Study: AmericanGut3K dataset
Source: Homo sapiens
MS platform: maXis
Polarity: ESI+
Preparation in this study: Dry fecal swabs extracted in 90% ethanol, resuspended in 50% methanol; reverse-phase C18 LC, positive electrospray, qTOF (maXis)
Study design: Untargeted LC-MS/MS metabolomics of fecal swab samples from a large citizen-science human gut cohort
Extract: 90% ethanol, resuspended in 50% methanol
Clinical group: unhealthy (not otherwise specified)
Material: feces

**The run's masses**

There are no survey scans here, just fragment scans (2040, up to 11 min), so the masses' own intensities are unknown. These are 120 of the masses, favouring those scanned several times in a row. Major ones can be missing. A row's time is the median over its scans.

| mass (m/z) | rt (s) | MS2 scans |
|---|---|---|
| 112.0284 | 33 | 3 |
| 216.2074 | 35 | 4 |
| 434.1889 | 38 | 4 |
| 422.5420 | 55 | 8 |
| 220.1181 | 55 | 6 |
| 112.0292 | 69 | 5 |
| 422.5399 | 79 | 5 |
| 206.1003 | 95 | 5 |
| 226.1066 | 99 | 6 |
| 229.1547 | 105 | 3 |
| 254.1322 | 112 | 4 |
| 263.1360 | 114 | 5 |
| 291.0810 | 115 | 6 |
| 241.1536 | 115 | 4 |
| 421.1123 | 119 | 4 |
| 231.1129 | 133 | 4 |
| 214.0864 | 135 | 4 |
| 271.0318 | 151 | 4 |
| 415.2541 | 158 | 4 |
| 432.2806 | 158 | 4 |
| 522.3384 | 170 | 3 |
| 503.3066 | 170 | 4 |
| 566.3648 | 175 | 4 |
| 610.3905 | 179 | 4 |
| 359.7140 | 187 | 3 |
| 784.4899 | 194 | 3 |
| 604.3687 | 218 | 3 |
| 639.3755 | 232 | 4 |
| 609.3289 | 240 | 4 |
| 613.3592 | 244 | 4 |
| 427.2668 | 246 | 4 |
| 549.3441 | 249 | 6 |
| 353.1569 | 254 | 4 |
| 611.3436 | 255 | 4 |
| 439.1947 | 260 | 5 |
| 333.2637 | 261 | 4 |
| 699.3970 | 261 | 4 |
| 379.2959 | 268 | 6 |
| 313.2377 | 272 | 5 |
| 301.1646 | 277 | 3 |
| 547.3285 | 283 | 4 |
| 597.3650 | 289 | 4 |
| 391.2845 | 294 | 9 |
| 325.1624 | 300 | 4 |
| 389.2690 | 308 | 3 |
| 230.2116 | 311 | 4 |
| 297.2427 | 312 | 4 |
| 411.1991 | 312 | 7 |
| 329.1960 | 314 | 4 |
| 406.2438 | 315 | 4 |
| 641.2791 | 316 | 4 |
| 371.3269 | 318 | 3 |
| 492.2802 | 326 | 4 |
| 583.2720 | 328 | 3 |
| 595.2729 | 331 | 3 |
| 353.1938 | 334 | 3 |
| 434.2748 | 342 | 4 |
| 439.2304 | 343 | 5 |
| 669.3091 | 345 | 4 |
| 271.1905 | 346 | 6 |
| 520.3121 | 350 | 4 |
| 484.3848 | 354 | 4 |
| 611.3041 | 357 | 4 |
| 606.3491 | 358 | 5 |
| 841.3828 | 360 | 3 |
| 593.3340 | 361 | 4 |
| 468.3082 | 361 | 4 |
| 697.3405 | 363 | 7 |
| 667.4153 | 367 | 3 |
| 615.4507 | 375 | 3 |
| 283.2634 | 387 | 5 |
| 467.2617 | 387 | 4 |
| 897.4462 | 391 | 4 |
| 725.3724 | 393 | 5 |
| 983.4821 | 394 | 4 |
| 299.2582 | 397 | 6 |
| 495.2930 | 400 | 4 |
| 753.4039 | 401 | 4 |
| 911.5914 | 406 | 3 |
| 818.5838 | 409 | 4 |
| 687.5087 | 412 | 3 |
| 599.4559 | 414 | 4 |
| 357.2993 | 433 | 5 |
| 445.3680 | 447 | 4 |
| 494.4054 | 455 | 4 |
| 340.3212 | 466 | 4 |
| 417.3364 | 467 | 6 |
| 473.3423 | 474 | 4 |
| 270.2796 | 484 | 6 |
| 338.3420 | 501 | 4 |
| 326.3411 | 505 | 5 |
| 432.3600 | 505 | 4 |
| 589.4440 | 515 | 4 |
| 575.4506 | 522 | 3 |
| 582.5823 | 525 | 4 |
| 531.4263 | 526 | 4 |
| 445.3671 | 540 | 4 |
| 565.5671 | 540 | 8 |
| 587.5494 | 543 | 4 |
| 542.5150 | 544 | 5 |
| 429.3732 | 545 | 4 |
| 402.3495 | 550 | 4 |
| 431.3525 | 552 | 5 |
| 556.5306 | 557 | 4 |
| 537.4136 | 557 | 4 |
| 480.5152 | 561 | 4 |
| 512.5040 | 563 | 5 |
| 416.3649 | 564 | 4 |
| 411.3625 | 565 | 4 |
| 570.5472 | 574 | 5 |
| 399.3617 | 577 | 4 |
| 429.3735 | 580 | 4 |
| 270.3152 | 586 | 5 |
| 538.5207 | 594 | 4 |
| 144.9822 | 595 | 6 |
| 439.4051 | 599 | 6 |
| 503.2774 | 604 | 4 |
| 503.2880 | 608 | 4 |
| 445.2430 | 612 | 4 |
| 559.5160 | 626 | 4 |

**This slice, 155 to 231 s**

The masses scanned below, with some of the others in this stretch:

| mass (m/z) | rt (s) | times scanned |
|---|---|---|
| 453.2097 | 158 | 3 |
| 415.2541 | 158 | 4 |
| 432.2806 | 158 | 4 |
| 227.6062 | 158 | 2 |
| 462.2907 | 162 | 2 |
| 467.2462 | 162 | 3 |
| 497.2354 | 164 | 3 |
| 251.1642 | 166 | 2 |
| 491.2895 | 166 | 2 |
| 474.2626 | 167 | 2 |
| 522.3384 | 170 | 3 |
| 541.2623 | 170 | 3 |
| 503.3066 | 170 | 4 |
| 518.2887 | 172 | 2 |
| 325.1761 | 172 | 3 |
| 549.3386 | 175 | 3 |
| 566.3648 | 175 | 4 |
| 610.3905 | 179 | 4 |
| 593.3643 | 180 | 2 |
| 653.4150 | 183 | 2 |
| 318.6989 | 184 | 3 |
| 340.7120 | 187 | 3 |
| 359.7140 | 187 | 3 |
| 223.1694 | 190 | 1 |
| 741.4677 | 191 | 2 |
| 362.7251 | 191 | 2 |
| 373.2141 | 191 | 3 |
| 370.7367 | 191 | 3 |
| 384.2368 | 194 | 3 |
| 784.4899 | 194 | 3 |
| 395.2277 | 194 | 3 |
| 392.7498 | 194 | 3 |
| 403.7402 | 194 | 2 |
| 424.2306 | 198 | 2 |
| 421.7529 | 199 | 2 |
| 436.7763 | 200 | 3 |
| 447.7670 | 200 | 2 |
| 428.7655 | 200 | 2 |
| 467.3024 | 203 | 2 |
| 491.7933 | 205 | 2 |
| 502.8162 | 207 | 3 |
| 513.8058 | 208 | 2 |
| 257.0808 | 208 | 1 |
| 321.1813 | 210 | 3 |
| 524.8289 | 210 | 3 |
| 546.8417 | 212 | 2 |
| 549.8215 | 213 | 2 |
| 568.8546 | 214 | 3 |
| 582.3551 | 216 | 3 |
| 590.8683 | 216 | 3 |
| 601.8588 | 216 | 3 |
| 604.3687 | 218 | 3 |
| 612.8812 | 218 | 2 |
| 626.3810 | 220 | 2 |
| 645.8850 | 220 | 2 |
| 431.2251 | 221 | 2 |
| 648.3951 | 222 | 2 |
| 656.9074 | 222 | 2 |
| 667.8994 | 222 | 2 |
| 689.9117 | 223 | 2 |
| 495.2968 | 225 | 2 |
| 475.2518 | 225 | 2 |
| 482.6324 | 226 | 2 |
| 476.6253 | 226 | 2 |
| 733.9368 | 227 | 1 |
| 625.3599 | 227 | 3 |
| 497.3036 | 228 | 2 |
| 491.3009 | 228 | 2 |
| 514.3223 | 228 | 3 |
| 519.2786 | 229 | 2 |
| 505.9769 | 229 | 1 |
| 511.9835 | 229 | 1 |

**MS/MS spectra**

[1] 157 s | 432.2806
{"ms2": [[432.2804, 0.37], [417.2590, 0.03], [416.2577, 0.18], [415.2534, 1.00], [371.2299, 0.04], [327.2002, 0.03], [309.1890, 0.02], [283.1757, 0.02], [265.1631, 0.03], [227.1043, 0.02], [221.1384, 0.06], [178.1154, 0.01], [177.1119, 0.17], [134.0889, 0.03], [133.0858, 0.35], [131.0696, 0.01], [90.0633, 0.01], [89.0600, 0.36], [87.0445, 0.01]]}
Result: Likely Nonaethylene glycol, OCCOCCOCCOCCOCCOCCOCCOCCOCCO (C18H38O10, [M+NH4]+). (p = 0.87). Likely class: Organooxygen compounds.
Peaks: 432.2804 precursor; 415.2534 C18H39O10+ (NH3 lost); 221.1384 C10H21O5+ (*CCOCCOCCOCCOCCO); 177.1119 C8H17O4+ (*CCOCCOCCOCCO); 133.0858 C6H13O3+ (*CCOCCOCCO); 89.0600 C4H9O2+ (*CCOCCO)
Chance of each structure for C18H38O10 [M+NH4]+: Nonaethylene glycol, OCCOCCOCCOCCOCCOCCOCCOCCOCCO (87%); other (13%)

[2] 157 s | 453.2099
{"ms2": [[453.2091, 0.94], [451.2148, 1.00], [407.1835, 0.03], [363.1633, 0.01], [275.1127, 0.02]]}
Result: Appears at about the same time as scan 1, and together they fit one molecule, C18H38O10, as [M+NH4]+ there and [M+K]+ here. So this ion is probably C18H38KO10+.

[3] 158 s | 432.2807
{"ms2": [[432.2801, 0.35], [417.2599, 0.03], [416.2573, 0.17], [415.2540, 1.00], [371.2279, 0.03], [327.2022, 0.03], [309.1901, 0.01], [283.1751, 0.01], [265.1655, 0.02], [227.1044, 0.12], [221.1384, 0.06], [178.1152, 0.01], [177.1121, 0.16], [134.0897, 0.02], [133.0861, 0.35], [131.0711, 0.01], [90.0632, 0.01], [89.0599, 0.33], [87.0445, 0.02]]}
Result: Likely Nonaethylene glycol, OCCOCCOCCOCCOCCOCCOCCOCCOCCO (C18H38O10, [M+NH4]+). (p = 0.87). Likely class: Organooxygen compounds.
Peaks: 432.2801 precursor; 415.2540 C18H39O10+ (NH3 lost); 221.1384 C10H21O5+ (*CCOCCOCCOCCOCCO); 177.1121 C8H17O4+ (*CCOCCOCCOCCO); 133.0861 C6H13O3+ (*CCOCCOCCO); 89.0599 C4H9O2+ (*CCOCCO)
Chance of each structure for C18H38O10 [M+NH4]+: Nonaethylene glycol, OCCOCCOCCOCCOCCOCCOCCOCCOCCO (87%); other (13%)

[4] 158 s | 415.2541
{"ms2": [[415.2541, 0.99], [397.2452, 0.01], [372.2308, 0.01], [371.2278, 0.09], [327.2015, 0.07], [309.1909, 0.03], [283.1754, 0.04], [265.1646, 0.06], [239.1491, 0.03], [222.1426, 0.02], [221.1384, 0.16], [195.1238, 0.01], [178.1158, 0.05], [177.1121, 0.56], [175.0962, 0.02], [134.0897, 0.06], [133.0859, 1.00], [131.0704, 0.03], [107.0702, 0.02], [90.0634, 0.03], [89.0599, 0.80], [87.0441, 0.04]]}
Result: Elutes with scan 1, and together they fit one molecule, C18H38O10, as [M+NH4]+ there and [M+H]+ here. Level 2: Nonaethylene glycol | C18H38O10 | [M+H]+ | OCCOCCOCCOCCOCCOCCOCCOCCOCCO.
Peaks: 415.2541 precursor; 371.2278 C16H35O9+ (C2H4O lost); 327.2015 C14H31O8+ (*OCCOCCOCCOCCOCCOCCOCCO); 309.1909 C14H29O7+ (*CCOCCOCCOCCOCCOCCOCCO); 283.1754 C12H27O7+ (*OCCOCCOCCOCCOCCOCCO); 265.1646 C12H25O6+ (*CCOCCOCCOCCOCCOCCO); 239.1491 C10H23O6+ (*OCCOCCOCCOCCOCCO); 221.1384 C10H21O5+ (*CCOCCOCCOCCOCCO); 195.1238 C8H19O5+ (*OCCOCCOCCOCCO); 177.1121 C8H17O4+ (*CCOCCOCCOCCO); 175.0962 C8H15O4+; 133.0859 C6H13O3+ (*CCOCCOCCO); 131.0704 C6H11O3+; 107.0702 C4H11O3+ (*OCCOCCO); 89.0599 C4H9O2+ (*CCOCCO); 87.0441 C4H7O2+

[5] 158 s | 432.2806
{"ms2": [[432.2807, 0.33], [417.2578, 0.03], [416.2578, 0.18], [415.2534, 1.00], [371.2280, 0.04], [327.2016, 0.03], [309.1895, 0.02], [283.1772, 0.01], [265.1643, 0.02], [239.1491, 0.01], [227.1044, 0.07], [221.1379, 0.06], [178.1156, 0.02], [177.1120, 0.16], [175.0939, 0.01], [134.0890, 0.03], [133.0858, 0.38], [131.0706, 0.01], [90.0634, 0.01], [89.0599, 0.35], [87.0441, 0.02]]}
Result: Likely Nonaethylene glycol, OCCOCCOCCOCCOCCOCCOCCOCCOCCO (C18H38O10, [M+NH4]+). (p = 0.87). Likely class: Organooxygen compounds.
Peaks: 432.2807 precursor; 415.2534 C18H39O10+ (NH3 lost); 221.1379 C10H21O5+ (*CCOCCOCCOCCOCCO); 177.1120 C8H17O4+ (*CCOCCOCCOCCO); 133.0858 C6H13O3+ (*CCOCCOCCO); 89.0599 C4H9O2+ (*CCOCCO)
Chance of each structure for C18H38O10 [M+NH4]+: Nonaethylene glycol, OCCOCCOCCOCCOCCOCCOCCOCCOCCO (87%); other (13%)

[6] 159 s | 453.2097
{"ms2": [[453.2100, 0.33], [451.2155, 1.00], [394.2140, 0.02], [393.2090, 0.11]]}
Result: Elutes with scan 1, and together they fit one molecule, C18H38O10, as [M+NH4]+ there and [M+K]+ here. So this ion is probably C18H38KO10+.

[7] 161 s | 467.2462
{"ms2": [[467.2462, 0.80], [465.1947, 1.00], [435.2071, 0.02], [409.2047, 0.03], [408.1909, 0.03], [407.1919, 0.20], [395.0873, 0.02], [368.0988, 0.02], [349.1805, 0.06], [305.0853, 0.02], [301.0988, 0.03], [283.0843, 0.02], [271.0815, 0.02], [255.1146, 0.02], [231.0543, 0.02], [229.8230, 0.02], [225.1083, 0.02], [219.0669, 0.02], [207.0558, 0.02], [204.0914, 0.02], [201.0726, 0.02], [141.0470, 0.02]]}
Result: Ion formula probably C19H40NaO11+. This ion alone may not settle the call.

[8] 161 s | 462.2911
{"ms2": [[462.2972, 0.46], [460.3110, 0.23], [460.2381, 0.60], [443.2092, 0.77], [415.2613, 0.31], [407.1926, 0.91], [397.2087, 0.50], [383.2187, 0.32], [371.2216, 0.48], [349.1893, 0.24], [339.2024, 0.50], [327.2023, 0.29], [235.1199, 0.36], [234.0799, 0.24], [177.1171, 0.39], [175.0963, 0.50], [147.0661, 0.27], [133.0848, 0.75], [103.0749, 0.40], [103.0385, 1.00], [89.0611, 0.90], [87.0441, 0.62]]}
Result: Composition C19H44NO11+; not identified further. A better scan would help confirm this. Some main peaks are unassigned, so the spectrum may be mixed.

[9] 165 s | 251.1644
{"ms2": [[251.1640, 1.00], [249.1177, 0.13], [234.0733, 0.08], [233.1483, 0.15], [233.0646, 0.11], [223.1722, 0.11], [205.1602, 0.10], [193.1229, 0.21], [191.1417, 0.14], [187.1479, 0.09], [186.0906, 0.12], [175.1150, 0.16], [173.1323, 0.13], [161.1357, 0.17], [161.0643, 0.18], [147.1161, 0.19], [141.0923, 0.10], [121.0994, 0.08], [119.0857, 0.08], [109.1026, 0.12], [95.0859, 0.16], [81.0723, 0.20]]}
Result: Composition C15H23O3+; not identified further.

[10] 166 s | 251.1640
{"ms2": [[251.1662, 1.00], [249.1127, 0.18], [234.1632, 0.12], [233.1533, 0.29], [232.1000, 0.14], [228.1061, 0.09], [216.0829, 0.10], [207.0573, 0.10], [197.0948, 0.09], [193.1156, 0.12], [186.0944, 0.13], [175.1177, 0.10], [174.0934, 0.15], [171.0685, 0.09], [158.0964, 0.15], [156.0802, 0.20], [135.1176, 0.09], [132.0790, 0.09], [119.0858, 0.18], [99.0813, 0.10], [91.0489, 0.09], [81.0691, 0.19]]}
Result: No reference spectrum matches. Formula: undetermined. Mass differences fit H2O to 233.1533. Low-mass fragments fit 119.0858 C9H11+.

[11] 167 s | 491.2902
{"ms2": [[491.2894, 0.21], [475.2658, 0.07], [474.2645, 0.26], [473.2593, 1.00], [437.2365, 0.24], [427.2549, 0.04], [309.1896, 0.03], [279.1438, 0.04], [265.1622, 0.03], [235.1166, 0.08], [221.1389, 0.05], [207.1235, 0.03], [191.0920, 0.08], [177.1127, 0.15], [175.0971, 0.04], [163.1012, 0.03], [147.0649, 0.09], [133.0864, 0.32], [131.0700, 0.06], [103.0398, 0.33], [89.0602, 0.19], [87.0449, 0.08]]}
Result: Ion formula probably C28H44O5P+. The call may need more than this one scan.

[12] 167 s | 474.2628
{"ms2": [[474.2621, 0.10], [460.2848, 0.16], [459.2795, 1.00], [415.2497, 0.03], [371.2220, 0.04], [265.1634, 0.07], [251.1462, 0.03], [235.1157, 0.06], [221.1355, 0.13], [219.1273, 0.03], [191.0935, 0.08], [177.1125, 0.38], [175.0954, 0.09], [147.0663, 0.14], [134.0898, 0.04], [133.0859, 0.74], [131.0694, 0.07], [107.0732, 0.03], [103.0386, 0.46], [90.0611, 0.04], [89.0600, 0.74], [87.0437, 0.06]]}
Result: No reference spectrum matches. Formula: undetermined. Low-mass fragments fit 147.0663 C7H7N4+, 133.0859 C6H13O3+, 103.0386 C4H7O3+, 89.0600 C4H9O2+, 87.0437 C4H7O2+. Commonly read as 133.0859 (polyethylene glycol unit), 89.0600 (polyethylene glycol unit), though other structures fit.

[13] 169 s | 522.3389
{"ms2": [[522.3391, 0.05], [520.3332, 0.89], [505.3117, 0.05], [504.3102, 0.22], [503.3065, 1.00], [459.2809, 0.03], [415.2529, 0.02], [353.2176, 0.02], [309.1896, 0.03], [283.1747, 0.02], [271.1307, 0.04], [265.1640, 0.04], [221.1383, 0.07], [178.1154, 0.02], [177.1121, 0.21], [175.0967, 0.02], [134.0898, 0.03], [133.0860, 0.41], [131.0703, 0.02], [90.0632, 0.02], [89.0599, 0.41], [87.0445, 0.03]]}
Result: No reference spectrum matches. Formula: undetermined. Low-mass fragments fit 133.0860 C6H13O3+, 89.0599 C4H9O2+. Commonly read as 133.0860 (polyethylene glycol unit), 89.0599 (polyethylene glycol unit), though other structures fit.

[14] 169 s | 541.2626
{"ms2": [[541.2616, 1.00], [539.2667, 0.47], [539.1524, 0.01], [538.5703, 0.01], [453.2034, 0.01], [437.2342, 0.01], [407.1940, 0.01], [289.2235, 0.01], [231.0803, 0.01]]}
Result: Ion formula probably C22H46KO12+. This ion alone may not settle the call.

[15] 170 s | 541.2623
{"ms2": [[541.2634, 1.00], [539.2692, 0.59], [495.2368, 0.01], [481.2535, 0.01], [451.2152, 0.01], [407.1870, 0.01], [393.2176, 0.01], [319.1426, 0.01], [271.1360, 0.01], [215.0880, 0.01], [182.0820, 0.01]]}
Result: Ion formula probably C22H46KO12+. This ion alone may not settle the call.

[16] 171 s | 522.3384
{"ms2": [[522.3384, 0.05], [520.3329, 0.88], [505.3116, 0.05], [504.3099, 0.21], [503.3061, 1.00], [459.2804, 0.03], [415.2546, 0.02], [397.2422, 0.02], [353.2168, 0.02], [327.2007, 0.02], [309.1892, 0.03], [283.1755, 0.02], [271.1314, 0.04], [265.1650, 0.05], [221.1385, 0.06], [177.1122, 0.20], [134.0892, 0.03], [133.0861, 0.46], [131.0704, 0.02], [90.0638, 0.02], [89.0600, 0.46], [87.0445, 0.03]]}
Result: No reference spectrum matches. Formula: undetermined. Low-mass fragments fit 133.0861 C6H13O3+, 89.0600 C4H9O2+. Commonly read as 133.0861 (polyethylene glycol unit), 89.0600 (polyethylene glycol unit), though other structures fit.

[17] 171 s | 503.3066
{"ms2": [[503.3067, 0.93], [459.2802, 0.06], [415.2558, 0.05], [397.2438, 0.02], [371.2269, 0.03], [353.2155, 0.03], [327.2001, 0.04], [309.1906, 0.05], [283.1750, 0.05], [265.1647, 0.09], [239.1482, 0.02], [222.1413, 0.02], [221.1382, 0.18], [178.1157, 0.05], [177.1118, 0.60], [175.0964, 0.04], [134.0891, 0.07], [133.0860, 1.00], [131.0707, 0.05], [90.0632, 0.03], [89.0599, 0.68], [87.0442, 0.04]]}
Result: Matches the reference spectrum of undecaethylene glycol. Formula C22H46O12, ion [M+H]+, structure OCCOCCOCCOCCOCCOCCOCCOCCOCCOCCOCCO. Class: Organooxygen compounds.
Peaks: 503.3067 precursor; 283.1750 C12H27O7+ (*OCCOCCOCCOCCOCCOCCO); 265.1647 C12H25O6+ (*CCOCCOCCOCCOCCOCCO); 239.1482 C10H23O6+ (*OCCOCCOCCOCCOCCO); 221.1382 C10H21O5+ (*CCOCCOCCOCCOCCO); 177.1118 C8H17O4+ (*CCOCCOCCOCCO); 175.0964 C8H15O4+; 133.0860 C6H13O3+ (*CCOCCOCCO); 131.0707 C6H11O3+; 89.0599 C4H9O2+ (*CCOCCO); 87.0442 C4H7O2+

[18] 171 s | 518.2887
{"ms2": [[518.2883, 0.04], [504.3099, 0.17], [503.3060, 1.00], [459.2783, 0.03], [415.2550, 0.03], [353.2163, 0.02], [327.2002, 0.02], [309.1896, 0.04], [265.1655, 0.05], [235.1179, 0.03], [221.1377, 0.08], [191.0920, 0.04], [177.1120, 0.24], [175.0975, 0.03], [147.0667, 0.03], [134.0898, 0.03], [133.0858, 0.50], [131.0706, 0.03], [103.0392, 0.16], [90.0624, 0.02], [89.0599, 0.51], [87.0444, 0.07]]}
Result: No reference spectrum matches. Formula: undetermined. Low-mass fragments fit 133.0858 C6H13O3+, 103.0392 C4H7O3+, 89.0599 C4H9O2+, 87.0444 C4H7O2+. Commonly read as 133.0858 (polyethylene glycol unit), 89.0599 (polyethylene glycol unit), though other structures fit.

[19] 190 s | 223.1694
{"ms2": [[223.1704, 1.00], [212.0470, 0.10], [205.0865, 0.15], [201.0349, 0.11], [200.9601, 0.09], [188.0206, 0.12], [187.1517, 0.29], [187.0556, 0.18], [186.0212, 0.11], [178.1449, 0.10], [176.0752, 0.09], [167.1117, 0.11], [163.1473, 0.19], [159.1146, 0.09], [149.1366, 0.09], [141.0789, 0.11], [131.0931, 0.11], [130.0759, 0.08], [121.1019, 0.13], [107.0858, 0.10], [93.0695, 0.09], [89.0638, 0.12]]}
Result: Ion formula probably C14H23O2+.

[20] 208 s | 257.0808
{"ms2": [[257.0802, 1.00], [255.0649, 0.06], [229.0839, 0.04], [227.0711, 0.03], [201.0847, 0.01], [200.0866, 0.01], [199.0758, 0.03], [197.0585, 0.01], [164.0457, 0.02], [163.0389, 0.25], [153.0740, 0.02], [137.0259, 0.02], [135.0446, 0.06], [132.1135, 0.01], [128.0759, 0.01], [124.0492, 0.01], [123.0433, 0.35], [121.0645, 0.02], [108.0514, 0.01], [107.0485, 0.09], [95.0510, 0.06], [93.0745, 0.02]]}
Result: [M+H]+ of C15H12O4; a weak lead is Dihydrodaidzein, O=C1c2ccc(O)cc2OCC1c1ccc(O)cc1 or something close to it. A better scan would help confirm this. (p = 0.69).
Peaks: 257.0802 precursor; 227.0711 C14H11O3+ (CH2O lost); 199.0758 C13H11O2+ (C2H2O2 lost); 163.0389 C9H7O3+ (C6H6O lost); 135.0446 C8H7O2+ (C7H6O2 lost); 123.0433 C7H7O2+ (C8H6O2 lost); 121.0645 C8H9O+ (C7H4O3 lost); 107.0485 C7H7O+ (C8H6O3 lost)
Chance of each structure for C15H12O4 [M+H]+: Dihydrodaidzein, O=C1c2ccc(O)cc2OCC1c1ccc(O)cc1 (35%); Demethyl medicarpin, Oc1ccc2c(c1)OC1c3ccc(O)cc3OCC21 (4%); other (61%)

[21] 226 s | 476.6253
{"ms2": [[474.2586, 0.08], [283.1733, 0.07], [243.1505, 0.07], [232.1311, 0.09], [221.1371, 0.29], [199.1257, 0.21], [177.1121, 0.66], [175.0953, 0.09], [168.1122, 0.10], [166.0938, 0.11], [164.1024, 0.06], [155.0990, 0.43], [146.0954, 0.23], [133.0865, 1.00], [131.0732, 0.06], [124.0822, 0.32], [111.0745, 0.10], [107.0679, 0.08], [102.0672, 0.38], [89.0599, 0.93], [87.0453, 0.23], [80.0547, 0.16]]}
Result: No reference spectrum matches. Formula: undetermined. Low-mass fragments fit 133.0865 C6H13O3+, 89.0599 C4H9O2+. Commonly read as 133.0865 (polyethylene glycol unit), 89.0599 (polyethylene glycol unit), though other structures fit.

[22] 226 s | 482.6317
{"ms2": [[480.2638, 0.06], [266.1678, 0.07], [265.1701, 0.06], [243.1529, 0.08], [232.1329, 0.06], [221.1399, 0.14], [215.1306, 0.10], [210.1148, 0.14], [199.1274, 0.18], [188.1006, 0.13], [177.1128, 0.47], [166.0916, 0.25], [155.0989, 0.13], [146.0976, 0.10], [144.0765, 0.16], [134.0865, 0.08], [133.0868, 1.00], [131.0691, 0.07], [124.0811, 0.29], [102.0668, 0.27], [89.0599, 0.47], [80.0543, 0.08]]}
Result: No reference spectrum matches. Formula: undetermined. Low-mass fragments fit 144.0765 C5H10N3O2+, 89.0599 C4H9O2+. Commonly read as 89.0599 (polyethylene glycol unit), though other structures fit.

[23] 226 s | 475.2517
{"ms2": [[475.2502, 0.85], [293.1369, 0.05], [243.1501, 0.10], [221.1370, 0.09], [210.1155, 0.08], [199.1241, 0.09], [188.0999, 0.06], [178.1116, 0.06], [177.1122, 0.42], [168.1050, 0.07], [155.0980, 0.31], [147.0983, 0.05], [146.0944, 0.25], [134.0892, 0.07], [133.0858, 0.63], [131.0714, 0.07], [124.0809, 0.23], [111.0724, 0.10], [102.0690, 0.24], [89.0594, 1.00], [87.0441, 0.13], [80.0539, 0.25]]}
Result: Ion C21H40NaO10+, likely [M+Na]+ of C21H40O10; structure open. This ion alone may not settle the call. (p = 0.88).
Peaks: 475.2502 precursor; 177.1122 C8H17O4+; 133.0858 C6H13O3+; 89.0594 C4H9O2+; 87.0441 C4H7O2+

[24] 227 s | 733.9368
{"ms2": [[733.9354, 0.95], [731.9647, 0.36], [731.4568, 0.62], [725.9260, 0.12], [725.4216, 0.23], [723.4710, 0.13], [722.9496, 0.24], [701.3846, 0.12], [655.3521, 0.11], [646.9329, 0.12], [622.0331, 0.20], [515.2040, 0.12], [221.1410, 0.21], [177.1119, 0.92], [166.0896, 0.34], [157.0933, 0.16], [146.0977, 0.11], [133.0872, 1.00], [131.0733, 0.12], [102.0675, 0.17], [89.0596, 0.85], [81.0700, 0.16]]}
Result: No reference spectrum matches. Formula: undetermined. Low-mass fragments fit 89.0596 C4H9O2+, 81.0700 C6H9+. Commonly read as 89.0596 (polyethylene glycol unit), though other structures fit.

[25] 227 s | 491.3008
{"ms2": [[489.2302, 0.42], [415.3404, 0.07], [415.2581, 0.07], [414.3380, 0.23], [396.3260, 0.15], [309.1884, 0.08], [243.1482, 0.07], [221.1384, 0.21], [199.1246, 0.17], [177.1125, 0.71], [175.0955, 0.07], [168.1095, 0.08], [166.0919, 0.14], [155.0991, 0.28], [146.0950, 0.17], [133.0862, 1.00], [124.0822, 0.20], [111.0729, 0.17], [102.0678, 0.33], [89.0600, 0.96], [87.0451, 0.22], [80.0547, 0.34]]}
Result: Ion formula probably C28H43O7+. A better scan would help confirm this. (p = 0.78).
Peaks: 87.0451 C4H7O2+

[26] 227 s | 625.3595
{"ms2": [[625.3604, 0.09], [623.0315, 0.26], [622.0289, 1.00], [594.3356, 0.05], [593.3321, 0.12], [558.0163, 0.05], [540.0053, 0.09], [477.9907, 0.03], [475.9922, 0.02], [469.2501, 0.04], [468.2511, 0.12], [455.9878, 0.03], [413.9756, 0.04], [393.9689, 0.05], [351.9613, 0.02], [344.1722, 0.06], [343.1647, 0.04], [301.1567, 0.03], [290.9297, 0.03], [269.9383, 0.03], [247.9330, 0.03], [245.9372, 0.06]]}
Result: Composition C34H49N4O7+; not identified further. A better scan would help confirm this. Some main peaks are unassigned, so the spectrum may be mixed.

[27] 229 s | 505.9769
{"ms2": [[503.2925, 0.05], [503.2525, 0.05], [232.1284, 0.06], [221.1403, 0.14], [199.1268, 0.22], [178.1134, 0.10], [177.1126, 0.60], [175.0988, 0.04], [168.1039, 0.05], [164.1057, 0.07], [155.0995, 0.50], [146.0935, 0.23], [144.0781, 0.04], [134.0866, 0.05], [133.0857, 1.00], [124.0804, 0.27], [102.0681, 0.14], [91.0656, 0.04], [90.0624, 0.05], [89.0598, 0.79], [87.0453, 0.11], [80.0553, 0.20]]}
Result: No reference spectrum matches. Formula: undetermined. Low-mass fragments fit 133.0857 C6H13O3+, 89.0598 C4H9O2+. Commonly read as 133.0857 (polyethylene glycol unit), 89.0598 (polyethylene glycol unit), though other structures fit.

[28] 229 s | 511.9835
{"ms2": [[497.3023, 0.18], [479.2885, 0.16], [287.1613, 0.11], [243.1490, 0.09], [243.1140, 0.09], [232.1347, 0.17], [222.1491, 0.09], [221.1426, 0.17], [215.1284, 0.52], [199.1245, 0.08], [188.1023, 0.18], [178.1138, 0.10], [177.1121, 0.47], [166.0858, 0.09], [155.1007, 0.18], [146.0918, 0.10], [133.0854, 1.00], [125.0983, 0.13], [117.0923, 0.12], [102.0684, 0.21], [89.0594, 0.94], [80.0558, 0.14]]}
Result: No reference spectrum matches. Formula: undetermined. Low-mass fragments fit 89.0594 C4H9O2+. Commonly read as 89.0594 (polyethylene glycol unit), though other structures fit.

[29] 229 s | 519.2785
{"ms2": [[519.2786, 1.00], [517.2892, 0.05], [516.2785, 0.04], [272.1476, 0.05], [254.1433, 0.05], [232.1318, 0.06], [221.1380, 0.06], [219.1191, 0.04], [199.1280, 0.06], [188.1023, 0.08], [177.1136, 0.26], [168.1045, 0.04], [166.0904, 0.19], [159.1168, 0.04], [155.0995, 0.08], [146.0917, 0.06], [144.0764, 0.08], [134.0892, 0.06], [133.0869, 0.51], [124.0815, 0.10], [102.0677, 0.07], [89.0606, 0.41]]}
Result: Ion formula probably C25H43O11+. A better scan would help confirm this.

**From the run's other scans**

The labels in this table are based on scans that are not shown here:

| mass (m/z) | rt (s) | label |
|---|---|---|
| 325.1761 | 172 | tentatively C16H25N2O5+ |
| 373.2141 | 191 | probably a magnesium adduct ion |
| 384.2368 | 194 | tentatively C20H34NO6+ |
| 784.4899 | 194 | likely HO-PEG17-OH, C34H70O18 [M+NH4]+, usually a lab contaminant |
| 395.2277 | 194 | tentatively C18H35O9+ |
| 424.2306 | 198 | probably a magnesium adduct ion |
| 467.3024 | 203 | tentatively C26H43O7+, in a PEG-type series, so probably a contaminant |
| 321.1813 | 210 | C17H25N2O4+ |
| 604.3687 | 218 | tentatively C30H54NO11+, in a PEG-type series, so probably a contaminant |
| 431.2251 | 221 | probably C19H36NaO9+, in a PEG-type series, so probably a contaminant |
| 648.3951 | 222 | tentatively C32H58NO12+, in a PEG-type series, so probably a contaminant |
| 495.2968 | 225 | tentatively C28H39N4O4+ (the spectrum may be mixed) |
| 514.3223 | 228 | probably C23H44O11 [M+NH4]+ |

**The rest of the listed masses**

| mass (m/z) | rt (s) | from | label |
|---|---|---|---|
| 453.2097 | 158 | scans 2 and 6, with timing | probably [M+K]+ of the molecule that gives 415.2541 (putatively Nonaethylene glycol), usually a lab contaminant |
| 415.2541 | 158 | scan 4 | putatively Nonaethylene glycol, C18H38O10 [M+H]+, usually a lab contaminant |
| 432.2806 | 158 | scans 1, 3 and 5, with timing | probably [M+NH4]+ of the molecule that gives 415.2541 (putatively Nonaethylene glycol), usually a lab contaminant |
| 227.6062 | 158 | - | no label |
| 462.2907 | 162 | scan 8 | probably C19H44NO11+ (the spectrum may be mixed) |
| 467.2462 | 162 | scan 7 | tentatively C19H40NaO11+ |
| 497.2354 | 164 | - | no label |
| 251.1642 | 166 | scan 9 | probably C15H23O3+ |
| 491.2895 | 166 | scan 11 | tentatively C28H44O5P+ |
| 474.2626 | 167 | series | likely an ethoxylated polymer, one of a series 44.026 Da apart in neutral mass |
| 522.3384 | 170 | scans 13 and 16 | no label |
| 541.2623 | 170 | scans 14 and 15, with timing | probably [M+K]+ of the molecule that gives 503.3066 (putatively undecaethylene glycol), usually a lab contaminant |
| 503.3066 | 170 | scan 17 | putatively undecaethylene glycol, C22H46O12 [M+H]+, usually a lab contaminant |
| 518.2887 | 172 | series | likely an ethoxylated polymer, one of a series 44.026 Da apart in neutral mass |
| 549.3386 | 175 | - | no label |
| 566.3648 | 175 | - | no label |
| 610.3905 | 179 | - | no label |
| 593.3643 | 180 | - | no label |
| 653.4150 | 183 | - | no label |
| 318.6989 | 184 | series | likely an ethoxylated polymer, one of a series 44.026 Da apart in neutral mass |
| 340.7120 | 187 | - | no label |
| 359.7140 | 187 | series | likely an ethoxylated polymer, one of a series 44.026 Da apart in neutral mass |
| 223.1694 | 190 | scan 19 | tentatively C14H23O2+ |
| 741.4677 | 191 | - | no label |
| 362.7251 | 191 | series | likely an ethoxylated polymer, one of a series 44.026 Da apart in neutral mass |
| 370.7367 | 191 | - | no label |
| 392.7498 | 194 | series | likely an ethoxylated polymer, one of a series 44.026 Da apart in neutral mass |
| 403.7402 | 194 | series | likely an ethoxylated polymer, one of a series 44.026 Da apart in neutral mass |
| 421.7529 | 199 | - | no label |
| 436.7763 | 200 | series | likely an ethoxylated polymer, one of a series 44.026 Da apart in neutral mass |
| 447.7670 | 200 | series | likely an ethoxylated polymer, one of a series 44.026 Da apart in neutral mass |
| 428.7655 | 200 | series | likely an ethoxylated polymer, one of a series 44.026 Da apart in neutral mass |
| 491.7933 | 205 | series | likely an ethoxylated polymer, one of a series 44.026 Da apart in neutral mass |
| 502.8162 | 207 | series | likely an ethoxylated polymer, one of a series 44.026 Da apart in neutral mass |
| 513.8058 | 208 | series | likely an ethoxylated polymer, one of a series 44.026 Da apart in neutral mass |
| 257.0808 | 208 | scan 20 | tentatively Dihydrodaidzein or an isomer, C15H12O4 [M+H]+ |
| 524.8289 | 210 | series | likely an ethoxylated polymer, one of a series 44.026 Da apart in neutral mass |
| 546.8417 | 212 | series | likely an ethoxylated polymer, one of a series 44.026 Da apart in neutral mass |
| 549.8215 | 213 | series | likely an ethoxylated polymer, one of a series 44.026 Da apart in neutral mass |
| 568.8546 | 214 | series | likely an ethoxylated polymer, one of a series 44.026 Da apart in neutral mass |
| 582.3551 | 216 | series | likely an ethoxylated polymer, one of a series 44.026 Da apart in neutral mass |
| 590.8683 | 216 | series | likely an ethoxylated polymer, one of a series 44.026 Da apart in neutral mass |
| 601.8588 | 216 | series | likely an ethoxylated polymer, one of a series 44.026 Da apart in neutral mass |
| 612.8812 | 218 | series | likely an ethoxylated polymer, one of a series 44.026 Da apart in neutral mass |
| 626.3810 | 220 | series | likely an ethoxylated polymer, one of a series 44.026 Da apart in neutral mass |
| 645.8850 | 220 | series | likely an ethoxylated polymer, one of a series 44.026 Da apart in neutral mass |
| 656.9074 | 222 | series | likely an ethoxylated polymer, one of a series 44.026 Da apart in neutral mass |
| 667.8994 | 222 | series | likely an ethoxylated polymer, one of a series 44.026 Da apart in neutral mass |
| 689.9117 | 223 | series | likely an ethoxylated polymer, one of a series 44.026 Da apart in neutral mass |
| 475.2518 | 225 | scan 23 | probably C21H40O10 [M+Na]+, in a PEG-type series, so probably a contaminant |
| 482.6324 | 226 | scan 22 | no label |
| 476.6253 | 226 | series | likely an ethoxylated polymer, one of a series 44.026 Da apart in neutral mass |
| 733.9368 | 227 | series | likely an ethoxylated polymer, one of a series 44.026 Da apart in neutral mass |
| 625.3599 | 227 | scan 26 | probably C34H49N4O7+ (the spectrum may be mixed) |
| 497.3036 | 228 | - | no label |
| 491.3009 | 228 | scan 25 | tentatively C28H43O7+, in a PEG-type series, so probably a contaminant |
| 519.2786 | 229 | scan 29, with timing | tentatively C25H43O11+, though it may just be [M+Na]+ of the molecule that gives 514.3223 (C23H44O11) |
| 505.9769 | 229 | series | likely an ethoxylated polymer, one of a series 44.026 Da apart in neutral mass |
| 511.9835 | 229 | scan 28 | no label |

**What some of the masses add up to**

- At 158 s, 3 masses probably come from one molecule, putatively Nonaethylene glycol (C18H38O10), usually a lab contaminant: 415.2541 [M+H]+, 432.2806 [M+NH4]+ and 453.2097 [M+K]+.
- At 170 s, 2 masses probably come from one molecule, putatively undecaethylene glycol (C22H46O12), usually a lab contaminant: 503.3066 [M+H]+ and 541.2623 [M+K]+.